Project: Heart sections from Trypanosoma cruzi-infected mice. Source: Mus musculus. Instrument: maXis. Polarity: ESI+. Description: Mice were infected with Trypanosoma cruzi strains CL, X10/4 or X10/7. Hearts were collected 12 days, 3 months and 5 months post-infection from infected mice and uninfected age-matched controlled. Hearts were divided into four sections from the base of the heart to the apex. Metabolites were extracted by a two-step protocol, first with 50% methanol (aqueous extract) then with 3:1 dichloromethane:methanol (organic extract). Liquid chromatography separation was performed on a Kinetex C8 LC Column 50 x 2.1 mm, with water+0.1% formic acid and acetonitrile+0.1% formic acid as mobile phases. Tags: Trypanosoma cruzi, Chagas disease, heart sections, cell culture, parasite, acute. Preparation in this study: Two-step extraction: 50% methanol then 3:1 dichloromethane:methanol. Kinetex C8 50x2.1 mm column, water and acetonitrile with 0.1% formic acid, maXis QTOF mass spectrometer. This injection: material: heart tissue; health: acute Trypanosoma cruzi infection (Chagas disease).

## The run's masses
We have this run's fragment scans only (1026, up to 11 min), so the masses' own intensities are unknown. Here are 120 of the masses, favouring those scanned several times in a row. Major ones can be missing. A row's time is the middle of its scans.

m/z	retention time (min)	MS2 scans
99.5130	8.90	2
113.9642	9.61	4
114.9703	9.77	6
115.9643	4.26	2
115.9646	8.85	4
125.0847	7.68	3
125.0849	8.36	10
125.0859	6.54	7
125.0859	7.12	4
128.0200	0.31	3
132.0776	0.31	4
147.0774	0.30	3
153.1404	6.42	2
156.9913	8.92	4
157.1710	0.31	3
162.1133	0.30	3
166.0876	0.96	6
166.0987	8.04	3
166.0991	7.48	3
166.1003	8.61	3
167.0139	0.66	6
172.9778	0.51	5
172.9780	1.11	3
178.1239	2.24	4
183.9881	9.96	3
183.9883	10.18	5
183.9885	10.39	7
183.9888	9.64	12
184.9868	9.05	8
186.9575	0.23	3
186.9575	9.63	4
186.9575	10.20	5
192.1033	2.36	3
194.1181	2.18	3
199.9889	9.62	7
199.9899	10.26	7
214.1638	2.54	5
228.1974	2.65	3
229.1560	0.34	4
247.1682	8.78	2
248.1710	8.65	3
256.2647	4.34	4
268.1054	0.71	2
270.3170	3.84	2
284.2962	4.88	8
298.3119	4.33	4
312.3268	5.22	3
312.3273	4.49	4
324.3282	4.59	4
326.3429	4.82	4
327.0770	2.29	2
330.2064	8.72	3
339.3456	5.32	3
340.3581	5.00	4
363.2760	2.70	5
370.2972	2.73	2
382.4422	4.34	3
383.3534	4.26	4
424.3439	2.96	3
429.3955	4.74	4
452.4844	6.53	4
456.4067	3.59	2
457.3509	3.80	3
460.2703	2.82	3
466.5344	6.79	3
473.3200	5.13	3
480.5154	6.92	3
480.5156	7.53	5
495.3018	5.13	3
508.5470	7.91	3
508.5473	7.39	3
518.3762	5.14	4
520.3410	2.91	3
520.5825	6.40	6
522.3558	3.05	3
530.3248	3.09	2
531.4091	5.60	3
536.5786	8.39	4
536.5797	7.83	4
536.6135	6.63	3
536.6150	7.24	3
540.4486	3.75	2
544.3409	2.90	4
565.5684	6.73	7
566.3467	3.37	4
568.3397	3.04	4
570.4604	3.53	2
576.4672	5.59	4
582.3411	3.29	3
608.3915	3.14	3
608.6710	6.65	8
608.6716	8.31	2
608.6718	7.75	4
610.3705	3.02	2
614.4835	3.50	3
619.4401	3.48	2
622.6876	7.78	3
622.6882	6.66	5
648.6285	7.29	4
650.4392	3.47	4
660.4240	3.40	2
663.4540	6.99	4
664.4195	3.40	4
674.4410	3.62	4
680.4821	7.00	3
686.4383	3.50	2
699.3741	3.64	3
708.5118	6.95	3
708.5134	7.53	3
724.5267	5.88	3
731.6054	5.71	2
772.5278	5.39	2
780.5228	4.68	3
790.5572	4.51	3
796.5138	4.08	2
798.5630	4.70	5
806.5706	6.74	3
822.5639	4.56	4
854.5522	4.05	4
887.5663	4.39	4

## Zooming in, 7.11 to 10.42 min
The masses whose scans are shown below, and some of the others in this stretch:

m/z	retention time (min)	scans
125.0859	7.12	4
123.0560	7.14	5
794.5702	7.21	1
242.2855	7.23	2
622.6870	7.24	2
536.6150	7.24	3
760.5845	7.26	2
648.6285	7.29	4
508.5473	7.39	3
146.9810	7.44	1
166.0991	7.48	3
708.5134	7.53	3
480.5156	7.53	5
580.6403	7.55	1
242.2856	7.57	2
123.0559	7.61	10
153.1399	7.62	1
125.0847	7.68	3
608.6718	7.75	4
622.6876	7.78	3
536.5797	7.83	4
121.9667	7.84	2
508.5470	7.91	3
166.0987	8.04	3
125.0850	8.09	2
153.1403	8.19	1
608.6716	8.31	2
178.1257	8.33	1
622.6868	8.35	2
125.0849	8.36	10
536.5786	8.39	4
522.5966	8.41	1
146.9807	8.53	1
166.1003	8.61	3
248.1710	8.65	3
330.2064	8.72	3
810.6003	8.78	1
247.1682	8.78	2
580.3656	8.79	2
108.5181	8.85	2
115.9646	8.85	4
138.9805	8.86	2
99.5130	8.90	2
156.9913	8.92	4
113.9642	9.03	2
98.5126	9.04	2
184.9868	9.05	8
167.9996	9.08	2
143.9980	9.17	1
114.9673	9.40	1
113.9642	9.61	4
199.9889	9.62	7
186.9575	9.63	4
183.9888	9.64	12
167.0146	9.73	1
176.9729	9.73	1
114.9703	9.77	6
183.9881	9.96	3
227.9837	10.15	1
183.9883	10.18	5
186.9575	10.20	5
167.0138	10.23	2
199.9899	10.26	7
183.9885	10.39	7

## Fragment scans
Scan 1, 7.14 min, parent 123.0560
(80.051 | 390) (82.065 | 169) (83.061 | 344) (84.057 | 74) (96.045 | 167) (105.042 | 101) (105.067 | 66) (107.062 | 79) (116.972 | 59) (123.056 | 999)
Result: [M+H]+ of C6H6N2O, probably Nicotinamide, NC(=O)c1cccnc1. Confidence 0.86. Likely class: Pyridines and derivatives.
Structure candidates for C6H6N2O [M+H]+, most likely first: Nicotinamide, NC(=O)c1cccnc1 (0.86); not listed (0.14)
Peaks: m/z 80.051 C5H6N+; m/z 96.045 C5H6NO+; m/z 123.056 C6H7N2O+ precursor

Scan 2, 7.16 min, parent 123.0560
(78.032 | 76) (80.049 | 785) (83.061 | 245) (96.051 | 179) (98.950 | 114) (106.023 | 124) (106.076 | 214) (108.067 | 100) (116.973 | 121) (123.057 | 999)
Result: By mass alone: 83.061 C4H7N2+. Ranked ion formulas (unconfirmed): C6H7N2O+ 0.25.

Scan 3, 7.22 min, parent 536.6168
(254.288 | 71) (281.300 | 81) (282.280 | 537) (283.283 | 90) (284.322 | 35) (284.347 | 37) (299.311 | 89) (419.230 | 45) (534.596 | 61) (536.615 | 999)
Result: Best ion formula, uncertain: C37H78N+. A better scan would help confirm this.

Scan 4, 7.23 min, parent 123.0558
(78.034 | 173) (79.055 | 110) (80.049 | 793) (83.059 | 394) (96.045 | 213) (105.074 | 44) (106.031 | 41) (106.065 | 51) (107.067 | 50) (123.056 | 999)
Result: [M+H]+ of C6H6N2O, probably Nicotinamide, NC(=O)c1cccnc1. Confidence 0.86.
Structure candidates for C6H6N2O [M+H]+, most likely first: Nicotinamide, NC(=O)c1cccnc1 (0.86); not listed (0.14)
Peaks: m/z 78.034 C5H4N+; m/z 80.049 C5H6N+; m/z 96.045 C5H6NO+; m/z 123.056 C6H7N2O+ precursor

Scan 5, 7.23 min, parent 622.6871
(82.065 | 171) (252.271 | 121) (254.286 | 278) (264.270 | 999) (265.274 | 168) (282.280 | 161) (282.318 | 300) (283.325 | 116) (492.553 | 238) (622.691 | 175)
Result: Best ion formula, uncertain: C42H88NO+.

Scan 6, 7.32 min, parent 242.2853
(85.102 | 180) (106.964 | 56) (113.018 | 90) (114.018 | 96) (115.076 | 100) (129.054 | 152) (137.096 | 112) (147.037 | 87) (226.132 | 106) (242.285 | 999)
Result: Best ion formula, uncertain: C16H36N+.

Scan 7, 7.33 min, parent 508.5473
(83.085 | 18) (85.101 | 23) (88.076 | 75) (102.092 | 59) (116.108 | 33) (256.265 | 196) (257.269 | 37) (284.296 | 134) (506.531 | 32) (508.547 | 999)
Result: Tentatively N-octadecylhexadecanamide, CCCCCCCCCCCCCCCCCCNC(=O)CCCCCCCCCCCCCCC or a related isomer (C34H69NO, [M+H]+). Confidence 0.51.
Peaks: m/z 83.085 C6H11+; m/z 85.101 C6H13+; m/z 88.076 C4H10NO+; m/z 102.092 C5H12NO+; m/z 116.108 C6H14NO+; m/z 256.265 C16H34NO+; m/z 284.296 C18H38NO+; m/z 508.547 C34H70NO+ precursor

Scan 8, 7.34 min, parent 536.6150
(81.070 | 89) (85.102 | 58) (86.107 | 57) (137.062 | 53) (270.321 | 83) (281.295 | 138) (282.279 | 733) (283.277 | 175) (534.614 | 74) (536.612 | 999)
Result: Best ion formula, uncertain: C37H78N+. A better scan would help confirm this. Much of the strong signal is not assigned to this ion.

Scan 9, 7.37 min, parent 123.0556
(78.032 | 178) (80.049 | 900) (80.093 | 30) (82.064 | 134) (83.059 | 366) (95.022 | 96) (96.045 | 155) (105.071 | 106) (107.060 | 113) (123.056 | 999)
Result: [M+H]+ of C6H6N2O, probably Nicotinamide, NC(=O)c1cccnc1. Confidence 0.82.
Structure candidates for C6H6N2O [M+H]+, most likely first: Nicotinamide, NC(=O)c1cccnc1 (0.82); not listed (0.18)
Peaks: m/z 80.049 C5H6N+; m/z 96.045 C5H6NO+; m/z 123.056 C6H7N2O+ precursor

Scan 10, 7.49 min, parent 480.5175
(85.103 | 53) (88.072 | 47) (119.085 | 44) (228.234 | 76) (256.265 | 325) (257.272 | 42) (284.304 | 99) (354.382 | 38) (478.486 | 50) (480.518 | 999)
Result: Likely formula C32H65NO ([M+H]+, ion C32H66NO+). A better scan would help confirm this. Confidence 0.91.
Peaks: m/z 85.103 C6H13+; m/z 228.234 C14H30NO+; m/z 256.265 C16H34NO+; m/z 480.518 C32H66NO+ precursor

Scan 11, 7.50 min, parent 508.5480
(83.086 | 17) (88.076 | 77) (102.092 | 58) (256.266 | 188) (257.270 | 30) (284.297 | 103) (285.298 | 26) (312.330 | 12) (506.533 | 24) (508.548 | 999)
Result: Tentatively N-octadecylhexadecanamide, CCCCCCCCCCCCCCCCCCNC(=O)CCCCCCCCCCCCCCC or a related isomer (C34H69NO, [M+H]+). Confidence 0.51.
Peaks: m/z 83.086 C6H11+; m/z 88.076 C4H10NO+; m/z 102.092 C5H12NO+; m/z 256.266 C16H34NO+; m/z 284.297 C18H38NO+; m/z 508.548 C34H70NO+ precursor

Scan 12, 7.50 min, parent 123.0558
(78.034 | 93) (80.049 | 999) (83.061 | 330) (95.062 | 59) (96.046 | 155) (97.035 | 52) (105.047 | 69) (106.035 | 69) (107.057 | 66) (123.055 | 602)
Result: [M+H]+ of C6H6N2O, probably Nicotinamide, NC(=O)c1cccnc1. A better scan would help confirm this. Confidence 0.83.
Structure candidates for C6H6N2O [M+H]+, most likely first: Nicotinamide, NC(=O)c1cccnc1 (0.83); Isonicotinamide, NC(=O)c1ccncc1 (0.05); not listed (0.12)
Peaks: m/z 78.034 C5H4N+; m/z 80.049 C5H6N+; m/z 95.062 C5H7N2+; m/z 123.055 C6H7N2O+ precursor

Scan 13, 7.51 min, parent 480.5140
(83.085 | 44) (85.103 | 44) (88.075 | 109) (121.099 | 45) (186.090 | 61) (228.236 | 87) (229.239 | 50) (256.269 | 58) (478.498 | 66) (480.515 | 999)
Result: By mass alone: 88.075 C4H10NO+, 85.103 C6H13+, 83.085 C6H11+.

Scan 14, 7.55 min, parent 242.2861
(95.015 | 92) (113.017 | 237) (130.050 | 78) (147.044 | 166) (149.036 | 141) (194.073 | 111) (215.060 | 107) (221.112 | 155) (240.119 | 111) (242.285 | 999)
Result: Best ion formula, uncertain: C16H36N+. A better scan would help confirm this.

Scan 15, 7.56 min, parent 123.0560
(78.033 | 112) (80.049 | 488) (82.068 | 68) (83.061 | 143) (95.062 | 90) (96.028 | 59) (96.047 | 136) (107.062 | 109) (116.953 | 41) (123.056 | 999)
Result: [M+H]+ of C6H6N2O, probably Nicotinamide, NC(=O)c1cccnc1. Confidence 0.83.
Structure candidates for C6H6N2O [M+H]+, most likely first: Nicotinamide, NC(=O)c1cccnc1 (0.83); not listed (0.17)
Peaks: m/z 78.033 C5H4N+; m/z 80.049 C5H6N+; m/z 95.062 C5H7N2+; m/z 123.056 C6H7N2O+ precursor

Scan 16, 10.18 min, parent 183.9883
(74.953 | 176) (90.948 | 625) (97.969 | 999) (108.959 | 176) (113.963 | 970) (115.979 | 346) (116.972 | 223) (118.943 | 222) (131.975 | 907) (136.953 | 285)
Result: Reads as inorganic or metal-containing ion. Confidence 0.80.

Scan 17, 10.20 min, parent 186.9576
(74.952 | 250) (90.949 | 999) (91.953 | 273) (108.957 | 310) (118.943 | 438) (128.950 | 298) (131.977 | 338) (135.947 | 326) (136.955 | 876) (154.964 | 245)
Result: Reads as inorganic or metal-containing ion. Confidence 0.80.

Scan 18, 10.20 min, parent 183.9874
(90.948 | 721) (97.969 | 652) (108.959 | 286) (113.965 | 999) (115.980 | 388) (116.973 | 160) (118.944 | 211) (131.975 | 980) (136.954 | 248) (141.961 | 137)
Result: Reads as inorganic or metal-containing ion. Confidence 0.80.

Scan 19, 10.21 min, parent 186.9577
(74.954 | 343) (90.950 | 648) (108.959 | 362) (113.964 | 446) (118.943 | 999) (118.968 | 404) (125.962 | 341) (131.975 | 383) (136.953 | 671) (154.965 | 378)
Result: Reads as inorganic or metal-containing ion. Confidence 0.80.

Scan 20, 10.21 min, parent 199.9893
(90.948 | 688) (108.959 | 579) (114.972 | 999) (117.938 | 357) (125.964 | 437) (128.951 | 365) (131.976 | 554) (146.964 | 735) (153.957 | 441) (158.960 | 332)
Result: Reads as inorganic or metal-containing ion. A better scan would help confirm this. Confidence 0.78.

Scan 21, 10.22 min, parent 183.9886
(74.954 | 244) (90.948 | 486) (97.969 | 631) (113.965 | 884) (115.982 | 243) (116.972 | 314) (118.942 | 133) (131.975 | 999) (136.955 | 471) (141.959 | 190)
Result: Reads as inorganic or metal-containing ion. Confidence 0.80.

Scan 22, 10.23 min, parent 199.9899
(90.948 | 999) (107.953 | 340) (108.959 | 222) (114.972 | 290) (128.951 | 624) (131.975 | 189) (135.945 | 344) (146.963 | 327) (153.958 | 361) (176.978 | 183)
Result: Reads as inorganic or metal-containing ion. Confidence 0.80.

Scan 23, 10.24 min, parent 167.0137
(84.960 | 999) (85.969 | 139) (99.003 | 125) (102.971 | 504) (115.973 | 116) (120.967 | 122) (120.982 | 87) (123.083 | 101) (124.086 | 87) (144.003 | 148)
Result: Reads as inorganic or metal-containing ion. A better scan would help confirm this. Confidence 0.78.

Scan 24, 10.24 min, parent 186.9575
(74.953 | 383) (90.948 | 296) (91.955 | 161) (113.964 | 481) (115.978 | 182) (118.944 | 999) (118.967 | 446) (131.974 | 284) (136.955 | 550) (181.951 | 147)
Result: Reads as inorganic or metal-containing ion. A better scan would help confirm this. Confidence 0.78.

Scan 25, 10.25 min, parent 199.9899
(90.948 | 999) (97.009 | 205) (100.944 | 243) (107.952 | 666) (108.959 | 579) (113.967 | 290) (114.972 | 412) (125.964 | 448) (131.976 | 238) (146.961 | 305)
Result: Reads as inorganic or metal-containing ion. Confidence 0.80.

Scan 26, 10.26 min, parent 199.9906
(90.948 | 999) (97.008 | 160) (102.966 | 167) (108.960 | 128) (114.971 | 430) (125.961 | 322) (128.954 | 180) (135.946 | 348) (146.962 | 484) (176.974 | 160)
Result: Reads as inorganic or metal-containing ion. A better scan would help confirm this. Confidence 0.78.

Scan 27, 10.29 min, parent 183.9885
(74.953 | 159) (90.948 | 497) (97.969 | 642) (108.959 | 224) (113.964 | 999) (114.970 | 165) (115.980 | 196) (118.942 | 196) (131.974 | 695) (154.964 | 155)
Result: Reads as inorganic or metal-containing ion. Confidence 0.80.

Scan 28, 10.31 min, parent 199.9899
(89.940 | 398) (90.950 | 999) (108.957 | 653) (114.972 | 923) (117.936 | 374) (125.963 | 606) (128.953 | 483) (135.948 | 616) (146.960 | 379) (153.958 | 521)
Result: Reads as inorganic or metal-containing ion. Confidence 0.80.

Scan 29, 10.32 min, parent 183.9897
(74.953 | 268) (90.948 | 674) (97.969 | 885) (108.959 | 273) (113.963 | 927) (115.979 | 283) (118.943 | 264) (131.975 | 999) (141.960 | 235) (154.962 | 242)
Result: Reads as inorganic or metal-containing ion. Confidence 0.80.

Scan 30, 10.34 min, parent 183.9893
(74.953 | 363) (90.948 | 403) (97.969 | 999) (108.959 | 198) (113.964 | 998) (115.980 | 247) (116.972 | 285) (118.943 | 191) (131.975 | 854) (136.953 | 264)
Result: Reads as inorganic or metal-containing ion. Confidence 0.80.

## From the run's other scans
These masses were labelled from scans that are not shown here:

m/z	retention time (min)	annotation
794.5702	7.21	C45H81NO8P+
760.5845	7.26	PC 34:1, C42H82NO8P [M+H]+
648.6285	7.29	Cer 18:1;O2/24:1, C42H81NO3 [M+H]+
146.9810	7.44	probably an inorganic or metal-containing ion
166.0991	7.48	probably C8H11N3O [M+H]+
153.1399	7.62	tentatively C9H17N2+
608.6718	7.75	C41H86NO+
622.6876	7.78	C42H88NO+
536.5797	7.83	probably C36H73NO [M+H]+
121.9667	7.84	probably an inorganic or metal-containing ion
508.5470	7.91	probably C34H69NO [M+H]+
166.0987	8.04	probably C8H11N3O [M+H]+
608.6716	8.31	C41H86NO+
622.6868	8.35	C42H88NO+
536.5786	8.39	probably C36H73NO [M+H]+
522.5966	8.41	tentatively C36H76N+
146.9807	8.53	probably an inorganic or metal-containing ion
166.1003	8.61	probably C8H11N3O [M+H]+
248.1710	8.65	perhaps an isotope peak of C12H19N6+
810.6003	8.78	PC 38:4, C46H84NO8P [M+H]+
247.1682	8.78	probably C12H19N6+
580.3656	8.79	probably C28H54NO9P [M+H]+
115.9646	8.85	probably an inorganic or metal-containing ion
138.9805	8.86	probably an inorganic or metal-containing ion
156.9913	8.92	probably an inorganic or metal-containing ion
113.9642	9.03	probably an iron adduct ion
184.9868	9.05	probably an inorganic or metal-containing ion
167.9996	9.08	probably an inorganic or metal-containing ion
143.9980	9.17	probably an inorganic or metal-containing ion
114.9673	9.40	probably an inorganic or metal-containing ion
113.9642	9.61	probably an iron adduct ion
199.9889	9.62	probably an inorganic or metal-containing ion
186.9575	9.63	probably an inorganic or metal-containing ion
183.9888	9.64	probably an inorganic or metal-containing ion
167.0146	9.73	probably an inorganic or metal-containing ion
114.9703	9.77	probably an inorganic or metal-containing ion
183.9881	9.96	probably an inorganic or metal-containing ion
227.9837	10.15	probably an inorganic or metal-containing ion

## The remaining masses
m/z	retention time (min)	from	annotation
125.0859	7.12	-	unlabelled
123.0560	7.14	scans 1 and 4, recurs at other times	likely Nicotinamide, C6H6N2O [M+H]+ (perhaps background, or a peak's tail)
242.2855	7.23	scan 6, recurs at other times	tentatively C16H36N+ (perhaps background, or a peak's tail)
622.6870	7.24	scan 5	tentatively C42H88NO+
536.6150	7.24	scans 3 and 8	tentatively C37H78N+
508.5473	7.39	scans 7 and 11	tentatively N-octadecylhexadecanamide or an isomer, C34H69NO [M+H]+
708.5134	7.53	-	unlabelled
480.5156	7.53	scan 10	probably C32H65NO [M+H]+
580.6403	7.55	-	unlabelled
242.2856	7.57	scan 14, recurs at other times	tentatively C16H36N+ (perhaps background, or a peak's tail)
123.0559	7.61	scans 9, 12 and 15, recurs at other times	likely Nicotinamide, C6H6N2O [M+H]+ (perhaps background, or a peak's tail)
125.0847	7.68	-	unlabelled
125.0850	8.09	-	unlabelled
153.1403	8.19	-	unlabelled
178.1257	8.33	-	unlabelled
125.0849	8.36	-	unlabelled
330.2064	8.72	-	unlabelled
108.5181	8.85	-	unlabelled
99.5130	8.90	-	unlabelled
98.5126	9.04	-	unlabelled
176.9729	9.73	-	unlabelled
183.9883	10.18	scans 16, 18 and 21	probably an inorganic or metal-containing ion
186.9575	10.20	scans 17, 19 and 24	probably an inorganic or metal-containing ion
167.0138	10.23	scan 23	probably an inorganic or metal-containing ion
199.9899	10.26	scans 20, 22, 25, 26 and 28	probably an inorganic or metal-containing ion
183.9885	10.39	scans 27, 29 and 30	probably an inorganic or metal-containing ion